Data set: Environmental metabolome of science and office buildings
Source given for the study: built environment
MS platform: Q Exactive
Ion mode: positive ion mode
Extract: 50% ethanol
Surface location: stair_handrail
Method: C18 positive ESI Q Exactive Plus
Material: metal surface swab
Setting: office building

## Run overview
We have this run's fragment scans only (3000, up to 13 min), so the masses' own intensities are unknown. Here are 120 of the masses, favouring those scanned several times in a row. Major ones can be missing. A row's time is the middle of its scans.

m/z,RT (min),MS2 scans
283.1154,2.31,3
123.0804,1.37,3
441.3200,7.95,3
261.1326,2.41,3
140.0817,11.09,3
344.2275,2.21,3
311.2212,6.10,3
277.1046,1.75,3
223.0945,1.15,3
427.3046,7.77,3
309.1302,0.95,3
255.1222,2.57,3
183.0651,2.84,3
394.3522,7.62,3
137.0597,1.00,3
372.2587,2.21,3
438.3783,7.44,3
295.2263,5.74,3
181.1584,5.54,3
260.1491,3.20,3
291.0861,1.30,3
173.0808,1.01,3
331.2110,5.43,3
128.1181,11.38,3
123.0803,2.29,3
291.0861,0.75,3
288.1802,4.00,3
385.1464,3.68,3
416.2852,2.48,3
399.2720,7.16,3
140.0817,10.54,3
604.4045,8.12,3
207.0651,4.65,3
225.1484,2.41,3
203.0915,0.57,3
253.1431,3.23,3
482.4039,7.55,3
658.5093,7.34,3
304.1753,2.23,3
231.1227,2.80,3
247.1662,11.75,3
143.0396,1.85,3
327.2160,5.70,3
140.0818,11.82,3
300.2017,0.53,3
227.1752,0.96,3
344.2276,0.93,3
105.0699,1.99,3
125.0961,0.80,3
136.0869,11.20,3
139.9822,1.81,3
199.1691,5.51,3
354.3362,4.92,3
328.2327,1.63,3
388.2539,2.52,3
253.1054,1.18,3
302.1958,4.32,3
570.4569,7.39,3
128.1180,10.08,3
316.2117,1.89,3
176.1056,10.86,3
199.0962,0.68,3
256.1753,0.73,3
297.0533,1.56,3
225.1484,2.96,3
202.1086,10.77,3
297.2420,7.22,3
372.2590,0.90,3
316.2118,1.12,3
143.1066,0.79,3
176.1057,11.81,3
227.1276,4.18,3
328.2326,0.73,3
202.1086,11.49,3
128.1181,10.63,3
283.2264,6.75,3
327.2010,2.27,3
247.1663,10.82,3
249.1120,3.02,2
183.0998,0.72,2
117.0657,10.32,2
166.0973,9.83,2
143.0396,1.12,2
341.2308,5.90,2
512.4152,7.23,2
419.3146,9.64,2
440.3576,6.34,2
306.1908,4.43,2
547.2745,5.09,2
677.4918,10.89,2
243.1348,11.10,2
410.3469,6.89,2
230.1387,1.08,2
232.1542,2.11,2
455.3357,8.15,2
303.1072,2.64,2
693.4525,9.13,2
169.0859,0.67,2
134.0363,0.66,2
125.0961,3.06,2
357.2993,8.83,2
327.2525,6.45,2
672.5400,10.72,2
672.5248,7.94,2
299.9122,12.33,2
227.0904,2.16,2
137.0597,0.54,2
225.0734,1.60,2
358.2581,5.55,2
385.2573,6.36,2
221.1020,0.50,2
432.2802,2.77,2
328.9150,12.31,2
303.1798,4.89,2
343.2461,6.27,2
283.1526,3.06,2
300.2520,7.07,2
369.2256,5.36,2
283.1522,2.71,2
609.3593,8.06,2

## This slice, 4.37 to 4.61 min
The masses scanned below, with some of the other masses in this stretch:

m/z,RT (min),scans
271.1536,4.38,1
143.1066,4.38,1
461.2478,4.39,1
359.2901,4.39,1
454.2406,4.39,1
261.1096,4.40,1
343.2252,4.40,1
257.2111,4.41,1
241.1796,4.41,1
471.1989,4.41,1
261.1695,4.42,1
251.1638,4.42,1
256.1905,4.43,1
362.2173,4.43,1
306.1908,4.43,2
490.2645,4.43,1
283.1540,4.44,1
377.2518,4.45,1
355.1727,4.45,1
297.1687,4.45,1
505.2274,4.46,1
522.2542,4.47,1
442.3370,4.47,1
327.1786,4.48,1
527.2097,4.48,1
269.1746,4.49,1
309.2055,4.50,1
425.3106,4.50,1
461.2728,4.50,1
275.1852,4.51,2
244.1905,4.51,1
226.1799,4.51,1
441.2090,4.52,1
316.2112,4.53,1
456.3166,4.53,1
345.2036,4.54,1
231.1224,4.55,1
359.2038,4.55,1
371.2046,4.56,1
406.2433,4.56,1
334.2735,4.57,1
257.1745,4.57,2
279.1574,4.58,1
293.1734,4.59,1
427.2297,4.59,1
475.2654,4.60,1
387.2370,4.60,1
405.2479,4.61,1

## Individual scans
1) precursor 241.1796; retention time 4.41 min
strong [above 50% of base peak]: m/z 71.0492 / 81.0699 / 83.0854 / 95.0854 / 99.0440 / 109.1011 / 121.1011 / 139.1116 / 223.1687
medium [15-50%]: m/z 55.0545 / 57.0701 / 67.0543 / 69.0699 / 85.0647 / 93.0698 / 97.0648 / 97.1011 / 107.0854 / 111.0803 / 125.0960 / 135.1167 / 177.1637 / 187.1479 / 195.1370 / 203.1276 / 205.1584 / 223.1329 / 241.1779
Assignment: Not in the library, but it fragments like FA 14:1 offset by +13.9793 = +O -H2. Likely C14H24O3, observed as [M+H]+. The scaffold is a hypothesis.
Peak assignments: m/z 55.0545 C4H7+ loss of C10H18O3; m/z 57.0701 C4H9+ loss of C10H16O3; m/z 67.0543 C5H7+ loss of C9H18O3; m/z 69.0699 C5H9+ loss of C9H16O3; m/z 71.0492 C4H7O+ loss of C10H18O2; m/z 81.0699 C6H9+ loss of C8H16O3; m/z 83.0854 C6H11+ loss of C8H14O3; m/z 85.0647 C5H9O+ loss of C9H16O2; m/z 93.0698 C7H9+ loss of C7H16O3; m/z 95.0854 C7H11+ loss of C7H14O3; m/z 97.0648 C6H9O+ loss of C8H16O2; m/z 97.1011 C7H13+ loss of C7H12O3; m/z 99.0440 C5H7O2+ loss of C9H18O; m/z 107.0854 C8H11+ loss of C6H14O3; m/z 109.1011 C8H13+ loss of C6H12O3; m/z 111.0803 C7H11O+ loss of C7H14O2; m/z 121.1011 C9H13+ loss of C5H12O3; m/z 125.0960 C8H13O+ loss of C6H12O2; m/z 135.1167 C10H15+ loss of C4H10O3; m/z 139.1116 C9H15O+ loss of C5H10O2; m/z 205.1584 C14H21O+ loss of 2 H2O; m/z 223.1687 C14H23O2+ loss of H2O; m/z 241.1779 C14H25O3+ (precursor)

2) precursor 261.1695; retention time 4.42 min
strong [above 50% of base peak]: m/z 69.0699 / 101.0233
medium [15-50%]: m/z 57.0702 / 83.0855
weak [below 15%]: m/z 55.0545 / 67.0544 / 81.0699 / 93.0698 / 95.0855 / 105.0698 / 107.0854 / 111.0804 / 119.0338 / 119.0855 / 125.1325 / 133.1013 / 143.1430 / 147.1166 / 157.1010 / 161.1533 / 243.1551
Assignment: C13H25O5+; most likely C13H24O5 as [M+H]+. No structure assigned. Estimated probability 0.99.
Ranked candidates for C13H24O5 [M+H]+: O=C(O)CCC(=O)OCCCCCCCCCO (in silico) (0.21); 4-(5-hydroxynonoxy)-4-oxobutanoic acid, CCCCC(O)CCCCOC(=O)CCC(=O)O (0.05); not listed (0.74)
Peak assignments: m/z 55.0545 C4H7+; m/z 57.0702 C4H9+; m/z 67.0544 C5H7+ loss of C8H18O5; m/z 69.0699 C5H9+ loss of C8H16O5; m/z 81.0699 C6H9+ loss of C7H16O5; m/z 83.0855 C6H11+ loss of C7H14O5; m/z 93.0698 C7H9+; m/z 95.0855 C7H11+ loss of C6H14O5; m/z 101.0233 C4H5O3+ loss of C9H20O2; m/z 105.0698 C8H9+; m/z 107.0854 C8H11+; m/z 111.0804 C7H11O+ loss of C6H14O4; m/z 119.0338 C4H7O4+ loss of C9H18O; m/z 119.0855 C9H11+; m/z 125.1325 C9H17+ loss of C4H8O5; m/z 133.1013 C10H13+; m/z 143.1430 C9H19O+ loss of C4H6O4; m/z 147.1166 C11H15+; m/z 157.1010 C12H13+; m/z 161.1533 C9H21O2+ loss of C4H4O3

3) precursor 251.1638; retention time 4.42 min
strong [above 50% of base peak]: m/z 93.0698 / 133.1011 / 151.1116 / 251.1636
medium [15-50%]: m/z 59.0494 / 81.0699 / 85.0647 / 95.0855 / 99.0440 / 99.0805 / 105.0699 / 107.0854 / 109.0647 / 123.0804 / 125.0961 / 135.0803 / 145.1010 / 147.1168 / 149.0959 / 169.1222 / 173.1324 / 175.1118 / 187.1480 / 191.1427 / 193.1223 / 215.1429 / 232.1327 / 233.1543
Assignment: Composition C15H23O3+; not identified further. Estimated probability 1.00.
Peak assignments: m/z 59.0494 C3H7O+ loss of C12H16O2; m/z 81.0699 C6H9+ loss of C9H14O3; m/z 85.0647 C5H9O+ loss of C10H14O2; m/z 93.0698 C7H9+ loss of C8H14O3; m/z 95.0855 C7H11+ loss of C8H12O3; m/z 99.0440 C5H7O2+ loss of C10H16O; m/z 99.0805 C6H11O+ loss of C9H12O2; m/z 105.0699 C8H9+ loss of C7H14O3; m/z 107.0854 C8H11+ loss of C7H12O3; m/z 109.0647 C7H9O+ loss of C8H14O2; m/z 123.0804 C8H11O+ loss of C7H12O2; m/z 125.0961 C8H13O+ loss of C7H10O2; m/z 133.1011 C10H13+ loss of C5H10O3; m/z 135.0803 C9H11O+ loss of C6H12O2; m/z 145.1010 C11H13+ loss of C4H10O3; m/z 147.1168 C11H15+ loss of C4H8O3; m/z 149.0959 C10H13O+ loss of C5H10O2; m/z 151.1116 C10H15O+ loss of C5H8O2; m/z 169.1222 C10H17O2+ loss of C5H6O; m/z 173.1324 C13H17+ loss of C2H6O3; m/z 175.1118 C12H15O+ loss of C3H8O2; m/z 187.1480 C14H19+ loss of CH2O2 + H2O; m/z 191.1427 C13H19O+ loss of C2H4O2; m/z 193.1223 C12H17O2+ loss of C3H6O; m/z 215.1429 C15H19O+ loss of 2 H2O; m/z 233.1543 C15H21O2+ loss of H2O; m/z 251.1636 C15H23O3+ (precursor)

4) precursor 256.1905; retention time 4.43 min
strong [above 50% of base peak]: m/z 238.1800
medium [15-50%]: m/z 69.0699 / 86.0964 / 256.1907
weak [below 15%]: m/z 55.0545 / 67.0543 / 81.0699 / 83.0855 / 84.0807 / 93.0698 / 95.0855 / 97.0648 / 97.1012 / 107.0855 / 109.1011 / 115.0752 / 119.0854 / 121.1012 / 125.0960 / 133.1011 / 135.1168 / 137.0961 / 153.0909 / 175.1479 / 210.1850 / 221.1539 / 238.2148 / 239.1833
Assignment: Composition C14H26NO3+; not identified further. Estimated probability 0.99.
Peak assignments: m/z 55.0545 C4H7+; m/z 67.0543 C5H7+ loss of C9H19NO3; m/z 69.0699 C5H9+ loss of C9H17NO3; m/z 81.0699 C6H9+ loss of C8H17NO3; m/z 83.0855 C6H11+ loss of C8H15NO3; m/z 84.0807 C5H10N+ loss of C9H16O3; m/z 86.0964 C5H12N+ loss of C9H14O3; m/z 93.0698 C7H9+ loss of C7H17NO3; m/z 95.0855 C7H11+ loss of C7H15NO3; m/z 97.0648 C6H9O+ loss of C8H17NO2; m/z 97.1012 C7H13+ loss of C7H13NO3; m/z 107.0855 C8H11+ loss of C6H15NO3; m/z 109.1011 C8H13+ loss of C6H13NO3; m/z 115.0752 C6H11O2+ loss of C8H15NO; m/z 119.0854 C9H11+; m/z 121.1012 C9H13+ loss of C5H13NO3; m/z 125.0960 C8H13O+ loss of C6H13NO2; m/z 133.1011 C10H13+; m/z 135.1168 C10H15+ loss of C4H11NO3; m/z 137.0961 C9H13O+ loss of C5H13NO2; m/z 153.0909 C9H13O2+ loss of C5H13NO; m/z 175.1479 C13H19+; m/z 210.1850 C13H24NO+ loss of CH2O2; m/z 221.1539 C14H21O2+ loss of H2O + NH3; m/z 238.1800 C14H24NO2+ loss of H2O; m/z 256.1907 C14H26NO3+ (precursor)

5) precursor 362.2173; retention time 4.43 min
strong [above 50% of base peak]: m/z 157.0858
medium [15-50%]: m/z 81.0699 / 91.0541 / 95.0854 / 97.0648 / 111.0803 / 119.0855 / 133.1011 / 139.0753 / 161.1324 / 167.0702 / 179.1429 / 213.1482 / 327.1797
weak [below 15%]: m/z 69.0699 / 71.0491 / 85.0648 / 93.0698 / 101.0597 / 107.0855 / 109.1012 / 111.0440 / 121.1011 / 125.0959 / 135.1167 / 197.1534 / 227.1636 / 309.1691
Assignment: C17H32NO7+; most likely C17H28O7 as [M+NH4]+. No structure assigned. A better scan would help confirm this. Estimated probability 0.88.
Ranked candidates for C17H28O7 [M+NH4]+: Monic acid A, CC(=CC(=O)O)CC1OCC(CC2OC2C(C)C(C)O)C(O)C1O (0.23); not listed (0.77)
Peak assignments: m/z 69.0699 C5H9+; m/z 71.0491 C4H7O+; m/z 81.0699 C6H9+; m/z 85.0648 C5H9O+; m/z 91.0541 C7H7+; m/z 93.0698 C7H9+; m/z 95.0854 C7H11+; m/z 97.0648 C6H9O+; m/z 101.0597 C5H9O2+; m/z 107.0855 C8H11+; m/z 109.1012 C8H13+; m/z 111.0440 C6H7O2+; m/z 111.0803 C7H11O+; m/z 119.0855 C9H11+; m/z 121.1011 C9H13+; m/z 125.0959 C8H13O+; m/z 133.1011 C10H13+; m/z 135.1167 C10H15+; m/z 139.0753 C8H11O2+; m/z 157.0858 C8H13O3+; m/z 161.1324 C12H17+; m/z 167.0702 C9H11O3+; m/z 179.1429 C12H19O+ loss of C5H13NO6; m/z 197.1534 C12H21O2+ loss of C5H11NO5; m/z 213.1482 C12H21O3+ loss of C5H11NO4; m/z 227.1636 C13H23O3+ loss of C4H9NO4; m/z 309.1691 C17H25O5+ loss of 2 H2O + NH3; m/z 327.1797 C17H27O6+ loss of H2O + NH3

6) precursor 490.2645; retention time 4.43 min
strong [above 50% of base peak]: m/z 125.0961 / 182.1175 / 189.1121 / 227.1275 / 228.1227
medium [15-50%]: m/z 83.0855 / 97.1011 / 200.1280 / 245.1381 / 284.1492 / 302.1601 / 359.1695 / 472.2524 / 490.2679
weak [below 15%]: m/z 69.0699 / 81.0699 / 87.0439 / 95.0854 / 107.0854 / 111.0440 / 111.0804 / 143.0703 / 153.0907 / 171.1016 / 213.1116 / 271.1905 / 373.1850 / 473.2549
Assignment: Composition C23H40NO10+; not identified further. Estimated probability 0.99.
Peak assignments: m/z 69.0699 C5H9+; m/z 81.0699 C6H9+; m/z 83.0855 C6H11+; m/z 87.0439 C4H7O2+; m/z 95.0854 C7H11+; m/z 97.1011 C7H13+; m/z 107.0854 C8H11+; m/z 111.0440 C6H7O2+; m/z 111.0804 C7H11O+; m/z 125.0961 C8H13O+; m/z 143.0703 C7H11O3+; m/z 153.0907 C9H13O2+; m/z 171.1016 C9H15O3+; m/z 182.1175 C10H16NO2+; m/z 189.1121 C9H17O4+; m/z 200.1280 C10H18NO3+; m/z 213.1116 C11H17O4+; m/z 227.1275 C12H19O4+; m/z 228.1227 C11H18NO4+; m/z 245.1381 C12H21O5+; m/z 271.1905 C15H27O4+; m/z 284.1492 C14H22NO5+; m/z 302.1601 C14H24NO6+ loss of C9H16O4; m/z 359.1695 C17H27O8+ loss of C6H13NO2; m/z 373.1850 C18H29O8+ loss of C5H11NO2; m/z 472.2524 C23H38NO9+ loss of H2O; m/z 490.2679 C23H40NO10+ (precursor)

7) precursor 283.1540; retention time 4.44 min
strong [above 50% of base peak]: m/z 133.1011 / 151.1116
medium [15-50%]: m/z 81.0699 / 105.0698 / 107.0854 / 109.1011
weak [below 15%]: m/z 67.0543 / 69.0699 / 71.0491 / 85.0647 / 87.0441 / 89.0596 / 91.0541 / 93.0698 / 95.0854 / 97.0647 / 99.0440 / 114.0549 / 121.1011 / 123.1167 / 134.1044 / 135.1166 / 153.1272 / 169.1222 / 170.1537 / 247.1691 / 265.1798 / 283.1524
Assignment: Composition C15H23O5+; not identified further. Estimated probability 1.00.
Ranked candidates for C15H22O5 [M+H]+: artemisinin, CC1CCC2C(C)C(=O)OC3OC4(C)CCC1C32OO4 (0.44); not listed (0.56)
Peak assignments: m/z 67.0543 C5H7+; m/z 69.0699 C5H9+; m/z 71.0491 C4H7O+; m/z 81.0699 C6H9+; m/z 85.0647 C5H9O+ loss of C10H14O4; m/z 87.0441 C4H7O2+ loss of C11H16O3; m/z 89.0596 C4H9O2+ loss of C11H14O3; m/z 91.0541 C7H7+ loss of C8H16O5; m/z 93.0698 C7H9+ loss of C8H14O5; m/z 95.0854 C7H11+ loss of C8H12O5; m/z 97.0647 C6H9O+ loss of C9H14O4; m/z 99.0440 C5H7O2+ loss of C10H16O3; m/z 105.0698 C8H9+ loss of C7H14O5; m/z 107.0854 C8H11+ loss of C7H12O5; m/z 109.1011 C8H13+ loss of C7H10O5; m/z 121.1011 C9H13+ loss of C6H10O5; m/z 123.1167 C9H15+ loss of C6H8O5; m/z 133.1011 C10H13+ loss of C5H10O5; m/z 135.1166 C10H15+ loss of C5H8O5; m/z 151.1116 C10H15O+ loss of C5H8O4; m/z 153.1272 C10H17O+ loss of C5H6O4; m/z 169.1222 C10H17O2+ loss of C5H6O3; m/z 283.1524 C15H23O5+ (precursor)

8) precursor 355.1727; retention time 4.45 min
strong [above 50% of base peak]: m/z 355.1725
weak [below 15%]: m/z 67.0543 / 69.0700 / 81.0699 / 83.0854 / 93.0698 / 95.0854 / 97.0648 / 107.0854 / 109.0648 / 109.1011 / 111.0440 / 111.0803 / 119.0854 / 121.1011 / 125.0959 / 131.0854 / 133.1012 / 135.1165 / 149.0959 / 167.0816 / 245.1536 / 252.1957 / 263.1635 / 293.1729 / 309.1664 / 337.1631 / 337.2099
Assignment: C16H28NaO7+; most likely C16H28O7 as [M+Na]+. No structure assigned. This ion alone may not settle the call. Estimated probability 0.84.
Peak assignments: m/z 67.0543 C5H7+; m/z 69.0700 C5H9+; m/z 81.0699 C6H9+; m/z 83.0854 C6H11+; m/z 93.0698 C7H9+; m/z 95.0854 C7H11+; m/z 97.0648 C6H9O+; m/z 107.0854 C8H11+; m/z 109.0648 C7H9O+; m/z 109.1011 C8H13+; m/z 111.0440 C6H7O2+; m/z 111.0803 C7H11O+; m/z 119.0854 C9H11+; m/z 121.1011 C9H13+; m/z 125.0959 C8H13O+; m/z 131.0854 C10H11+; m/z 133.1012 C10H13+; m/z 135.1165 C10H15+; m/z 149.0959 C10H13O+; m/z 263.1635 C16H23O3+; m/z 293.1729 C15H26NaO4+ loss of CH2O3; m/z 309.1664 C15H26NaO5+ loss of CH2O2; m/z 337.1631 C16H26NaO6+ loss of H2O; m/z 355.1725 C16H28NaO7+ (precursor)

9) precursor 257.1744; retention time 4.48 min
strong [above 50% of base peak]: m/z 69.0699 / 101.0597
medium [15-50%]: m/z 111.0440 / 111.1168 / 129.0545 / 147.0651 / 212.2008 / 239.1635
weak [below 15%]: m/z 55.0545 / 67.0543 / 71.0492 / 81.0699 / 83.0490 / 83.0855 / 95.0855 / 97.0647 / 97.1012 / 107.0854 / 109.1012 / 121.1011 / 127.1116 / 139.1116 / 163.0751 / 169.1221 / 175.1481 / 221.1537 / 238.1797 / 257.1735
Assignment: Composition C14H25O4+; not identified further. Estimated probability 1.00.
Peak assignments: m/z 55.0545 C4H7+; m/z 67.0543 C5H7+ loss of C9H18O4; m/z 69.0699 C5H9+ loss of C9H16O4; m/z 71.0492 C4H7O+ loss of C10H18O3; m/z 81.0699 C6H9+ loss of C8H16O4; m/z 83.0490 C5H7O+ loss of C9H18O3; m/z 83.0855 C6H11+ loss of C8H14O4; m/z 95.0855 C7H11+ loss of C7H14O4; m/z 97.0647 C6H9O+ loss of C8H16O3; m/z 97.1012 C7H13+ loss of C7H12O4; m/z 101.0597 C5H9O2+ loss of C9H16O2; m/z 107.0854 C8H11+ loss of C6H14O4; m/z 109.1012 C8H13+ loss of C6H12O4; m/z 111.0440 C6H7O2+ loss of C8H18O2; m/z 111.1168 C8H15+ loss of C6H10O4; m/z 121.1011 C9H13+ loss of C5H12O4; m/z 127.1116 C8H15O+ loss of C6H10O3; m/z 129.0545 C6H9O3+ loss of C8H16O; m/z 139.1116 C9H15O+ loss of C5H10O3; m/z 147.0651 C6H11O4+ loss of C8H14; m/z 169.1221 C10H17O2+ loss of C4H8O2; m/z 175.1481 C13H19+; m/z 221.1537 C14H21O2+ loss of 2 H2O; m/z 239.1635 C14H23O3+ loss of H2O; m/z 257.1735 C14H25O4+ (precursor)

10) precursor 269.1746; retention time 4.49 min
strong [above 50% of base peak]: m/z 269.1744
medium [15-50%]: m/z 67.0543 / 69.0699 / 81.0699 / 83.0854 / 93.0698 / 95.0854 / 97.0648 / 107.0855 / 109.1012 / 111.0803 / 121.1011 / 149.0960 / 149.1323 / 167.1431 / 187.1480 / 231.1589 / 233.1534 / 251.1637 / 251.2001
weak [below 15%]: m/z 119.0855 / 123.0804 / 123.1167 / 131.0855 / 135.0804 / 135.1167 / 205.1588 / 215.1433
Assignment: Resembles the [M+H-H2O]+ spectrum of FA 18:2;O3 (m/z 311.2217); the precursor differs by -C3H6. That gives C15H25O4+. The scaffold is a hypothesis.
Peak assignments: m/z 67.0543 C5H7+; m/z 69.0699 C5H9+; m/z 81.0699 C6H9+ loss of C9H16O4; m/z 83.0854 C6H11+ loss of C9H14O4; m/z 93.0698 C7H9+ loss of C8H16O4; m/z 95.0854 C7H11+ loss of C8H14O4; m/z 97.0648 C6H9O+ loss of C9H16O3; m/z 107.0855 C8H11+ loss of C7H14O4; m/z 109.1012 C8H13+ loss of C7H12O4; m/z 111.0803 C7H11O+ loss of C8H14O3; m/z 119.0855 C9H11+ loss of C6H14O4; m/z 121.1011 C9H13+ loss of C6H12O4; m/z 123.0804 C8H11O+ loss of C7H14O3; m/z 123.1167 C9H15+ loss of C6H10O4; m/z 131.0855 C10H11+; m/z 135.0804 C9H11O+ loss of C6H14O3; m/z 135.1167 C10H15+ loss of C5H10O4; m/z 149.0960 C10H13O+ loss of C5H12O3; m/z 149.1323 C11H17+ loss of C4H8O4; m/z 187.1480 C14H19+; m/z 215.1433 C15H19O+ loss of 3 H2O; m/z 233.1534 C15H21O2+ loss of 2 H2O; m/z 251.1637 C15H23O3+ loss of H2O; m/z 269.1744 C15H25O4+ (precursor)

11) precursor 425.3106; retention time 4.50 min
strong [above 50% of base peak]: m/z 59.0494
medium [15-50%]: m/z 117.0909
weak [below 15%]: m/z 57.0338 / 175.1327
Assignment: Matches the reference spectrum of PPG (7). Formula C21H44O8, ion [M+H]+, structure CC(O)COC(C)COC(C)COC(C)COC(C)COC(C)COC(C)CO.
Peak assignments: m/z 57.0338 C3H5O+; m/z 59.0494 C3H7O+; m/z 117.0909 C6H13O2+; m/z 175.1327 C9H19O3+

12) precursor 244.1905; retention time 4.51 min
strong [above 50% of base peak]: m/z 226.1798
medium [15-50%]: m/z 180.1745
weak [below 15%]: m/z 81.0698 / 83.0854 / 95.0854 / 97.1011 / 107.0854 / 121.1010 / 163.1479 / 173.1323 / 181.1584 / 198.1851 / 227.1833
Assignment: C13H26NO3+; most likely C13H25NO3 as [M+H]+. No structure assigned. Estimated probability 0.99.
Ranked candidates for C13H25NO3 [M+H]+: 13-amino-13-oxotridecanoic acid, NC(=O)CCCCCCCCCCCC(=O)O (in silico) (0.21); not listed (0.79)
Peak assignments: m/z 81.0698 C6H9+ loss of C7H17NO3; m/z 83.0854 C6H11+ loss of C7H15NO3; m/z 95.0854 C7H11+ loss of C6H15NO3; m/z 97.1011 C7H13+ loss of C6H13NO3; m/z 107.0854 C8H11+; m/z 121.1010 C9H13+; m/z 163.1479 C12H19+; m/z 173.1323 C13H17+; m/z 180.1745 C12H22N+ loss of CH2O2 + H2O; m/z 181.1584 C12H21O+ loss of CH5NO2; m/z 198.1851 C12H24NO+ loss of CH2O2; m/z 226.1798 C13H24NO2+ loss of H2O

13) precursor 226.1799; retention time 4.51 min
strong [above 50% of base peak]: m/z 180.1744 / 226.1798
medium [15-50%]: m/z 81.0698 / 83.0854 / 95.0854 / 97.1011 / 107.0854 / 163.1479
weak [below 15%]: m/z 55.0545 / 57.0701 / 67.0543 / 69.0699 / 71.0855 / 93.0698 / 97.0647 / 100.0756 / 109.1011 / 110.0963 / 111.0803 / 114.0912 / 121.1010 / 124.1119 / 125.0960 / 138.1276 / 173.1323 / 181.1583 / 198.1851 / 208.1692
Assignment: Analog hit: FA 13:1;O2 | [M+H-H2O]+ | delta -0.9840 | +HN -O. Ion formula C13H24NO2+. Suggests O replaced by NH (such as acid to amide). The link is tentative.
Peak assignments: m/z 55.0545 C4H7+ loss of C9H17NO2; m/z 57.0701 C4H9+ loss of C9H15NO2; m/z 67.0543 C5H7+ loss of C8H17NO2; m/z 69.0699 C5H9+ loss of C8H15NO2; m/z 71.0855 C5H11+ loss of C8H13NO2; m/z 81.0698 C6H9+ loss of C7H15NO2; m/z 83.0854 C6H11+ loss of C7H13NO2; m/z 93.0698 C7H9+ loss of C6H15NO2; m/z 95.0854 C7H11+ loss of C6H13NO2; m/z 97.0647 C6H9O+ loss of C7H15NO; m/z 97.1011 C7H13+ loss of C6H11NO2; m/z 100.0756 C5H10NO+ loss of C8H14O; m/z 107.0854 C8H11+ loss of C5H13NO2; m/z 109.1011 C8H13+ loss of C5H11NO2; m/z 110.0963 C7H12N+ loss of C6H12O2; m/z 111.0803 C7H11O+ loss of C6H13NO; m/z 114.0912 C6H12NO+ loss of C7H12O; m/z 121.1010 C9H13+ loss of C4H11NO2; m/z 124.1119 C8H14N+ loss of C5H10O2; m/z 125.0960 C8H13O+ loss of C5H11NO; m/z 138.1276 C9H16N+ loss of C4H8O2; m/z 163.1479 C12H19+ loss of CH5NO2; m/z 180.1744 C12H22N+ loss of CH2O2; m/z 181.1583 C12H21O+ loss of CH3NO; m/z 226.1798 C13H24NO2+ (precursor)

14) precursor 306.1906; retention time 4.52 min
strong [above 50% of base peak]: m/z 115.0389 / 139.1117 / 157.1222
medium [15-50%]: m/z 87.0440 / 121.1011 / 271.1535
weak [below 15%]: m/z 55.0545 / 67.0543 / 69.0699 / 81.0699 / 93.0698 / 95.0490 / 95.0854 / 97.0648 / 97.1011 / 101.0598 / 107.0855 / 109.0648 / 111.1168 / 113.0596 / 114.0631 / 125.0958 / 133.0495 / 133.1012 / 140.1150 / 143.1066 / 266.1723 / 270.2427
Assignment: C14H28NO6+; most likely C14H24O6 as [M+NH4]+. No structure assigned. Estimated probability 0.99.
Peak assignments: m/z 55.0545 C4H7+; m/z 67.0543 C5H7+; m/z 69.0699 C5H9+; m/z 81.0699 C6H9+; m/z 87.0440 C4H7O2+; m/z 93.0698 C7H9+; m/z 95.0490 C6H7O+; m/z 95.0854 C7H11+; m/z 97.0648 C6H9O+; m/z 97.1011 C7H13+; m/z 101.0598 C5H9O2+; m/z 107.0855 C8H11+; m/z 109.0648 C7H9O+; m/z 111.1168 C8H15+ loss of C6H13NO6; m/z 113.0596 C6H9O2+ loss of C8H19NO4; m/z 115.0389 C5H7O3+ loss of C9H21NO3; m/z 121.1011 C9H13+; m/z 125.0958 C8H13O+ loss of C6H15NO5; m/z 133.0495 C5H9O4+ loss of C9H19NO2; m/z 133.1012 C10H13+; m/z 139.1117 C9H15O+ loss of C5H13NO5; m/z 143.1066 C8H15O2+ loss of C6H13NO4; m/z 157.1222 C9H17O2+ loss of C5H11NO4; m/z 271.1535 C14H23O5+ loss of H2O + NH3

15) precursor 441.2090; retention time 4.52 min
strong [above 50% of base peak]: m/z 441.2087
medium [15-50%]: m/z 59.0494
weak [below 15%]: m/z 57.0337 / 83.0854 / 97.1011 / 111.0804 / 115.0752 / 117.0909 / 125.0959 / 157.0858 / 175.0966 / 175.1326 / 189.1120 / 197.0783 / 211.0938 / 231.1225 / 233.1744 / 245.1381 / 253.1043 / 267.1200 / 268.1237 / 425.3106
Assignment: C20H34NaO9+; most likely C20H34O9 as [M+Na]+. No structure assigned. Estimated probability 0.94.
Peak assignments: m/z 57.0337 C3H5O+; m/z 59.0494 C3H7O+; m/z 83.0854 C6H11+; m/z 97.1011 C7H13+; m/z 111.0804 C7H11O+; m/z 115.0752 C6H11O2+; m/z 117.0909 C6H13O2+; m/z 125.0959 C8H13O+; m/z 157.0858 C8H13O3+; m/z 175.0966 C8H15O4+; m/z 175.1326 C9H19O3+; m/z 189.1120 C9H17O4+; m/z 197.0783 C8H14NaO4+; m/z 211.0938 C9H16NaO4+; m/z 231.1225 C11H19O5+; m/z 233.1744 C12H25O4+; m/z 245.1381 C12H21O5+ loss of C8H13NaO4; m/z 253.1043 C11H18NaO5+ loss of C9H16O4; m/z 267.1200 C12H20NaO5+ loss of C8H14O4; m/z 441.2087 C20H34NaO9+ (precursor)

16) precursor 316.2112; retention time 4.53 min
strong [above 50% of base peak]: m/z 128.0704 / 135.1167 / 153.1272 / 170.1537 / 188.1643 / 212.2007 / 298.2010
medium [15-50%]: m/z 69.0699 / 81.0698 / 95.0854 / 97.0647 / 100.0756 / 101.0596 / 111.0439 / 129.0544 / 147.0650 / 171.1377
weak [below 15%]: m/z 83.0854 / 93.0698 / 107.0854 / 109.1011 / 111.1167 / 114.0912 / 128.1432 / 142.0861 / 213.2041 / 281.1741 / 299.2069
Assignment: C16H30NO5+; most likely C16H29NO5 as [M+H]+. No structure assigned. Estimated probability 0.77.
Peak assignments: m/z 69.0699 C5H9+; m/z 81.0698 C6H9+; m/z 83.0854 C6H11+; m/z 93.0698 C7H9+; m/z 95.0854 C7H11+; m/z 97.0647 C6H9O+; m/z 100.0756 C5H10NO+; m/z 101.0596 C5H9O2+; m/z 107.0854 C8H11+; m/z 109.1011 C8H13+; m/z 111.0439 C6H7O2+; m/z 111.1167 C8H15+; m/z 114.0912 C6H12NO+; m/z 128.0704 C6H10NO2+ loss of C10H20O3; m/z 128.1432 C8H18N+ loss of C8H12O5; m/z 129.0544 C6H9O3+ loss of C10H21NO2; m/z 135.1167 C10H15+ loss of C6H15NO5; m/z 142.0861 C7H12NO2+ loss of C9H18O3; m/z 147.0650 C6H11O4+ loss of C10H19NO; m/z 153.1272 C10H17O+ loss of C6H13NO4; m/z 170.1537 C10H20NO+ loss of C6H10O4; m/z 171.1377 C10H19O2+ loss of C6H11NO3; m/z 188.1643 C10H22NO2+ loss of C6H8O3; m/z 212.2007 C13H26NO+ loss of C3H4O4; m/z 281.1741 C16H25O4+ loss of H2O + NH3; m/z 298.2010 C16H28NO4+ loss of H2O

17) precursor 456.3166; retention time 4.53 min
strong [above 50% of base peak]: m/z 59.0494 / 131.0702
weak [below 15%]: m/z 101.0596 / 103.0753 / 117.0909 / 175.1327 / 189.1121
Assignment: C21H46NO9+; most likely C21H42O9 as [M+NH4]+. No structure assigned. Estimated probability 0.97.
Ranked candidates for C21H42O9 [M+NH4]+: CC(O)COC(C)COC(C)COC(C)COC(C)COC(C)COC(C)C(=O)O (in silico) (0.15); CC(O)COC(C)COC(C)COC(C)COC(C)COC(C)COCCC(=O)O (0.05); not listed (0.80)
Peak assignments: m/z 59.0494 C3H7O+; m/z 101.0596 C5H9O2+; m/z 103.0753 C5H11O2+; m/z 117.0909 C6H13O2+; m/z 131.0702 C6H11O3+; m/z 175.1327 C9H19O3+; m/z 189.1121 C9H17O4+

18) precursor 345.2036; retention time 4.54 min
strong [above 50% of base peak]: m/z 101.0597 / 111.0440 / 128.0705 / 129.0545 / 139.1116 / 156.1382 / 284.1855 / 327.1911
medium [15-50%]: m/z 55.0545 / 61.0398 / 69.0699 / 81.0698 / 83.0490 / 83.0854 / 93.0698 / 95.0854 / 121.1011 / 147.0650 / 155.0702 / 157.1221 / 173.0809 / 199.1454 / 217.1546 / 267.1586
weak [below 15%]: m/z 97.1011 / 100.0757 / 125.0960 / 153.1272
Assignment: Tentative composition C19H30NaO4+. Estimated probability 0.68.
Ranked candidates for C19H30O4 [M+Na]+: Rapanone, CCCCCCCCCCCCCC1=C(O)C(=O)C=C(O)C1=O (0.22); not listed (0.78)
Peak assignments: m/z 55.0545 C4H7+; m/z 69.0699 C5H9+; m/z 81.0698 C6H9+; m/z 83.0490 C5H7O+; m/z 83.0854 C6H11+; m/z 93.0698 C7H9+; m/z 95.0854 C7H11+; m/z 97.1011 C7H13+; m/z 101.0597 C5H9O2+; m/z 111.0440 C6H7O2+; m/z 121.1011 C9H13+; m/z 125.0960 C8H13O+; m/z 129.0545 C6H9O3+; m/z 139.1116 C9H15O+; m/z 147.0650 C6H11O4+ loss of C13H19Na; m/z 153.1272 C10H17O+ loss of C9H13NaO3; m/z 155.0702 C8H11O3+ loss of C11H19NaO; m/z 157.1221 C9H17O2+ loss of C10H13NaO2; m/z 173.0809 C8H13O4+ loss of C11H17Na; m/z 267.1586 C15H23O4+ loss of C4H7Na

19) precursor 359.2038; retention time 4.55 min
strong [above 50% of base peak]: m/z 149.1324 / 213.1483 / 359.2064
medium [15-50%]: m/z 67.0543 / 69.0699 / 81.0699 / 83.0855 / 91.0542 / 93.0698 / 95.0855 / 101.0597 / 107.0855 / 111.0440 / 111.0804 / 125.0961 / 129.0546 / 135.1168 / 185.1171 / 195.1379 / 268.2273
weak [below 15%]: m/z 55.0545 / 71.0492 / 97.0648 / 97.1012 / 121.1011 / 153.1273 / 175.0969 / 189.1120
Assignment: By mass alone: 153.1273 C10H17O+, 149.1324 C11H17+, 135.1168 C10H15+, 129.0546 C6H9O3+, 125.0961 C8H13O+, 121.1011 C9H13+, 111.0804 C7H11O+, 111.0440 C6H7O2+, 107.0855 C8H11+, 101.0597 C5H9O2+, 97.1012 C7H13+, 97.0648 C6H9O+, 95.0855 C7H11+, 93.0698 C7H9+, 91.0542 C7H7+, 83.0855 C6H11+, 81.0699 C6H9+, 71.0492 C4H7O+, 69.0699 C5H9+, 67.0543 C5H7+, 55.0545 C4H7+.

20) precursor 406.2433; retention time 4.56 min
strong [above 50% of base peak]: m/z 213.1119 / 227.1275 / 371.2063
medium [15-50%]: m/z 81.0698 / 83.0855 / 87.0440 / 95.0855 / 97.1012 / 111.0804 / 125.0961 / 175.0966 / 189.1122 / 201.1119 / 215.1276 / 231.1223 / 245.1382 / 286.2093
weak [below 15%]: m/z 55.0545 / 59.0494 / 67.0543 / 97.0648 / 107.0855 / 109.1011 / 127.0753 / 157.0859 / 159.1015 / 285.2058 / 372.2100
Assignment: Tentative composition C19H36NO8+. Estimated probability 0.51.
Peak assignments: m/z 55.0545 C4H7+; m/z 59.0494 C3H7O+; m/z 67.0543 C5H7+; m/z 81.0698 C6H9+; m/z 83.0855 C6H11+; m/z 87.0440 C4H7O2+; m/z 95.0855 C7H11+; m/z 97.0648 C6H9O+; m/z 97.1012 C7H13+; m/z 107.0855 C8H11+; m/z 109.1011 C8H13+; m/z 111.0804 C7H11O+; m/z 125.0961 C8H13O+; m/z 127.0753 C7H11O2+; m/z 157.0859 C8H13O3+; m/z 159.1015 C8H15O3+; m/z 175.0966 C8H15O4+; m/z 189.1122 C9H17O4+; m/z 201.1119 C10H17O4+; m/z 213.1119 C11H17O4+ loss of C8H19NO4; m/z 215.1276 C11H19O4+ loss of C8H17NO4; m/z 227.1275 C12H19O4+ loss of C7H17NO4; m/z 231.1223 C11H19O5+ loss of C8H17NO3; m/z 245.1382 C12H21O5+ loss of C7H15NO3; m/z 285.2058 C16H29O4+ loss of C3H7NO4; m/z 371.2063 C19H31O7+ loss of H2O + NH3

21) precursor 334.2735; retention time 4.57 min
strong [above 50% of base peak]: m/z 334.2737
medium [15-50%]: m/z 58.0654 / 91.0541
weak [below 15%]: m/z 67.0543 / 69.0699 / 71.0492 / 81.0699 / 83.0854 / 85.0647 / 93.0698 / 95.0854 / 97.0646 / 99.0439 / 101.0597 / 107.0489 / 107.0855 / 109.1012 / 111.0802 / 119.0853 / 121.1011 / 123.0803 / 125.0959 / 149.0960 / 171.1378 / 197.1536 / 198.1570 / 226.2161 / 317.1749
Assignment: C21H36NO2+; most likely C21H36NO2 as [M]+. No structure assigned. Estimated probability 0.79.
Peak assignments: m/z 58.0654 C3H8N+; m/z 67.0543 C5H7+; m/z 69.0699 C5H9+; m/z 71.0492 C4H7O+; m/z 81.0699 C6H9+; m/z 83.0854 C6H11+; m/z 85.0647 C5H9O+; m/z 91.0541 C7H7+; m/z 93.0698 C7H9+; m/z 95.0854 C7H11+; m/z 97.0646 C6H9O+; m/z 99.0439 C5H7O2+; m/z 101.0597 C5H9O2+; m/z 107.0489 C7H7O+; m/z 107.0855 C8H11+; m/z 109.1012 C8H13+; m/z 111.0802 C7H11O+; m/z 119.0853 C9H11+; m/z 121.1011 C9H13+; m/z 123.0803 C8H11O+; m/z 125.0959 C8H13O+; m/z 149.0960 C10H13O+ loss of C11H23NO; m/z 171.1378 C10H19O2+ loss of C11H17N; m/z 197.1536 C12H21O2+ loss of C9H15N; m/z 226.2161 C14H28NO+ loss of C7H8O; m/z 334.2737 C21H36NO2+ (precursor)

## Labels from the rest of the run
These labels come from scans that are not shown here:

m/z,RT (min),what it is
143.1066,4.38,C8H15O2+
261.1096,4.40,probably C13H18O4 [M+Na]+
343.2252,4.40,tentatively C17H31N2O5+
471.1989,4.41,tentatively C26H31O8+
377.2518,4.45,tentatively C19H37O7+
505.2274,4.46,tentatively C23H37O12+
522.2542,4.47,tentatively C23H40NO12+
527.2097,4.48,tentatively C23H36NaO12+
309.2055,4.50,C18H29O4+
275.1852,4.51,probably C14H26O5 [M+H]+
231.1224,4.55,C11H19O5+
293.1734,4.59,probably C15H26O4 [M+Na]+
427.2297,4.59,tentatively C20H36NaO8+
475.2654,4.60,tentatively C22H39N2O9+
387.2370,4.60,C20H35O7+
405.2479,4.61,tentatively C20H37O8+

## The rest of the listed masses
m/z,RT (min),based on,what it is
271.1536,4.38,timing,probably [M+H-H2O]+ of the molecule that gives 306.1908 (C14H24O6)
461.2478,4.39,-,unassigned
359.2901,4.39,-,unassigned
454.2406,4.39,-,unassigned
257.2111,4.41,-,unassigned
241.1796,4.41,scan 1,probably C14H24O3 [M+H]+
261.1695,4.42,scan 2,probably C13H24O5 [M+H]+
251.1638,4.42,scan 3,C15H23O3+
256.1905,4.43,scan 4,C14H26NO3+
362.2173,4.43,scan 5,probably C17H28O7 [M+NH4]+
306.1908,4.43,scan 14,probably C14H24O6 [M+NH4]+
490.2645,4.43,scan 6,C23H40NO10+
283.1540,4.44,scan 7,C15H23O5+
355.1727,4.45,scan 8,probably C16H28O7 [M+Na]+
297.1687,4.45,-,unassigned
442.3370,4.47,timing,"probably [M+NH4]+ of the molecule that gives 425.3106 (putatively PPG (7)), usually a lab contaminant"
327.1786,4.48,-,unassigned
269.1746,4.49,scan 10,C15H25O4+
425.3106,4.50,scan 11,"putatively PPG (7), C21H44O8 [M+H]+, usually a lab contaminant"
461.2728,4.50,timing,probably [M+Na]+ of the molecule that gives 456.3166 (C21H42O9)
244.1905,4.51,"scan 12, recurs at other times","probably C13H25NO3 [M+H]+ (perhaps background, or a peak's tail)"
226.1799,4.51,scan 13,C13H24NO2+
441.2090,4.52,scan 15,probably C20H34O9 [M+Na]+
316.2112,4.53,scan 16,probably C16H29NO5 [M+H]+
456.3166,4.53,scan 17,probably C21H42O9 [M+NH4]+
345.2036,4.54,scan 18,tentatively C19H30NaO4+
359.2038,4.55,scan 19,unassigned
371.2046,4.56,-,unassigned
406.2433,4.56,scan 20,tentatively C19H36NO8+
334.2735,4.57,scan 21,probably C21H36NO2 [M]+
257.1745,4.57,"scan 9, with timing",probably [M+H-H2O]+ of the molecule that gives 275.1852 (C14H26O5)
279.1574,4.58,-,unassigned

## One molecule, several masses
- At 4.43 min, 2 masses probably come from one molecule, C14H24O6: 306.1908 [M+NH4]+ and 271.1536 [M+H-H2O]+.
- At 4.50 min, 2 masses probably come from one molecule, putatively PPG (7) (C21H44O8), usually a lab contaminant: 425.3106 [M+H]+ and 442.3370 [M+NH4]+.
- At 4.51 min, 2 masses probably come from one molecule, C14H26O5: 275.1852 [M+H]+ and 257.1745 [M+H-H2O]+.
- At 4.53 min, 2 masses probably come from one molecule, C21H42O9: 456.3166 [M+NH4]+ and 461.2728 [M+Na]+.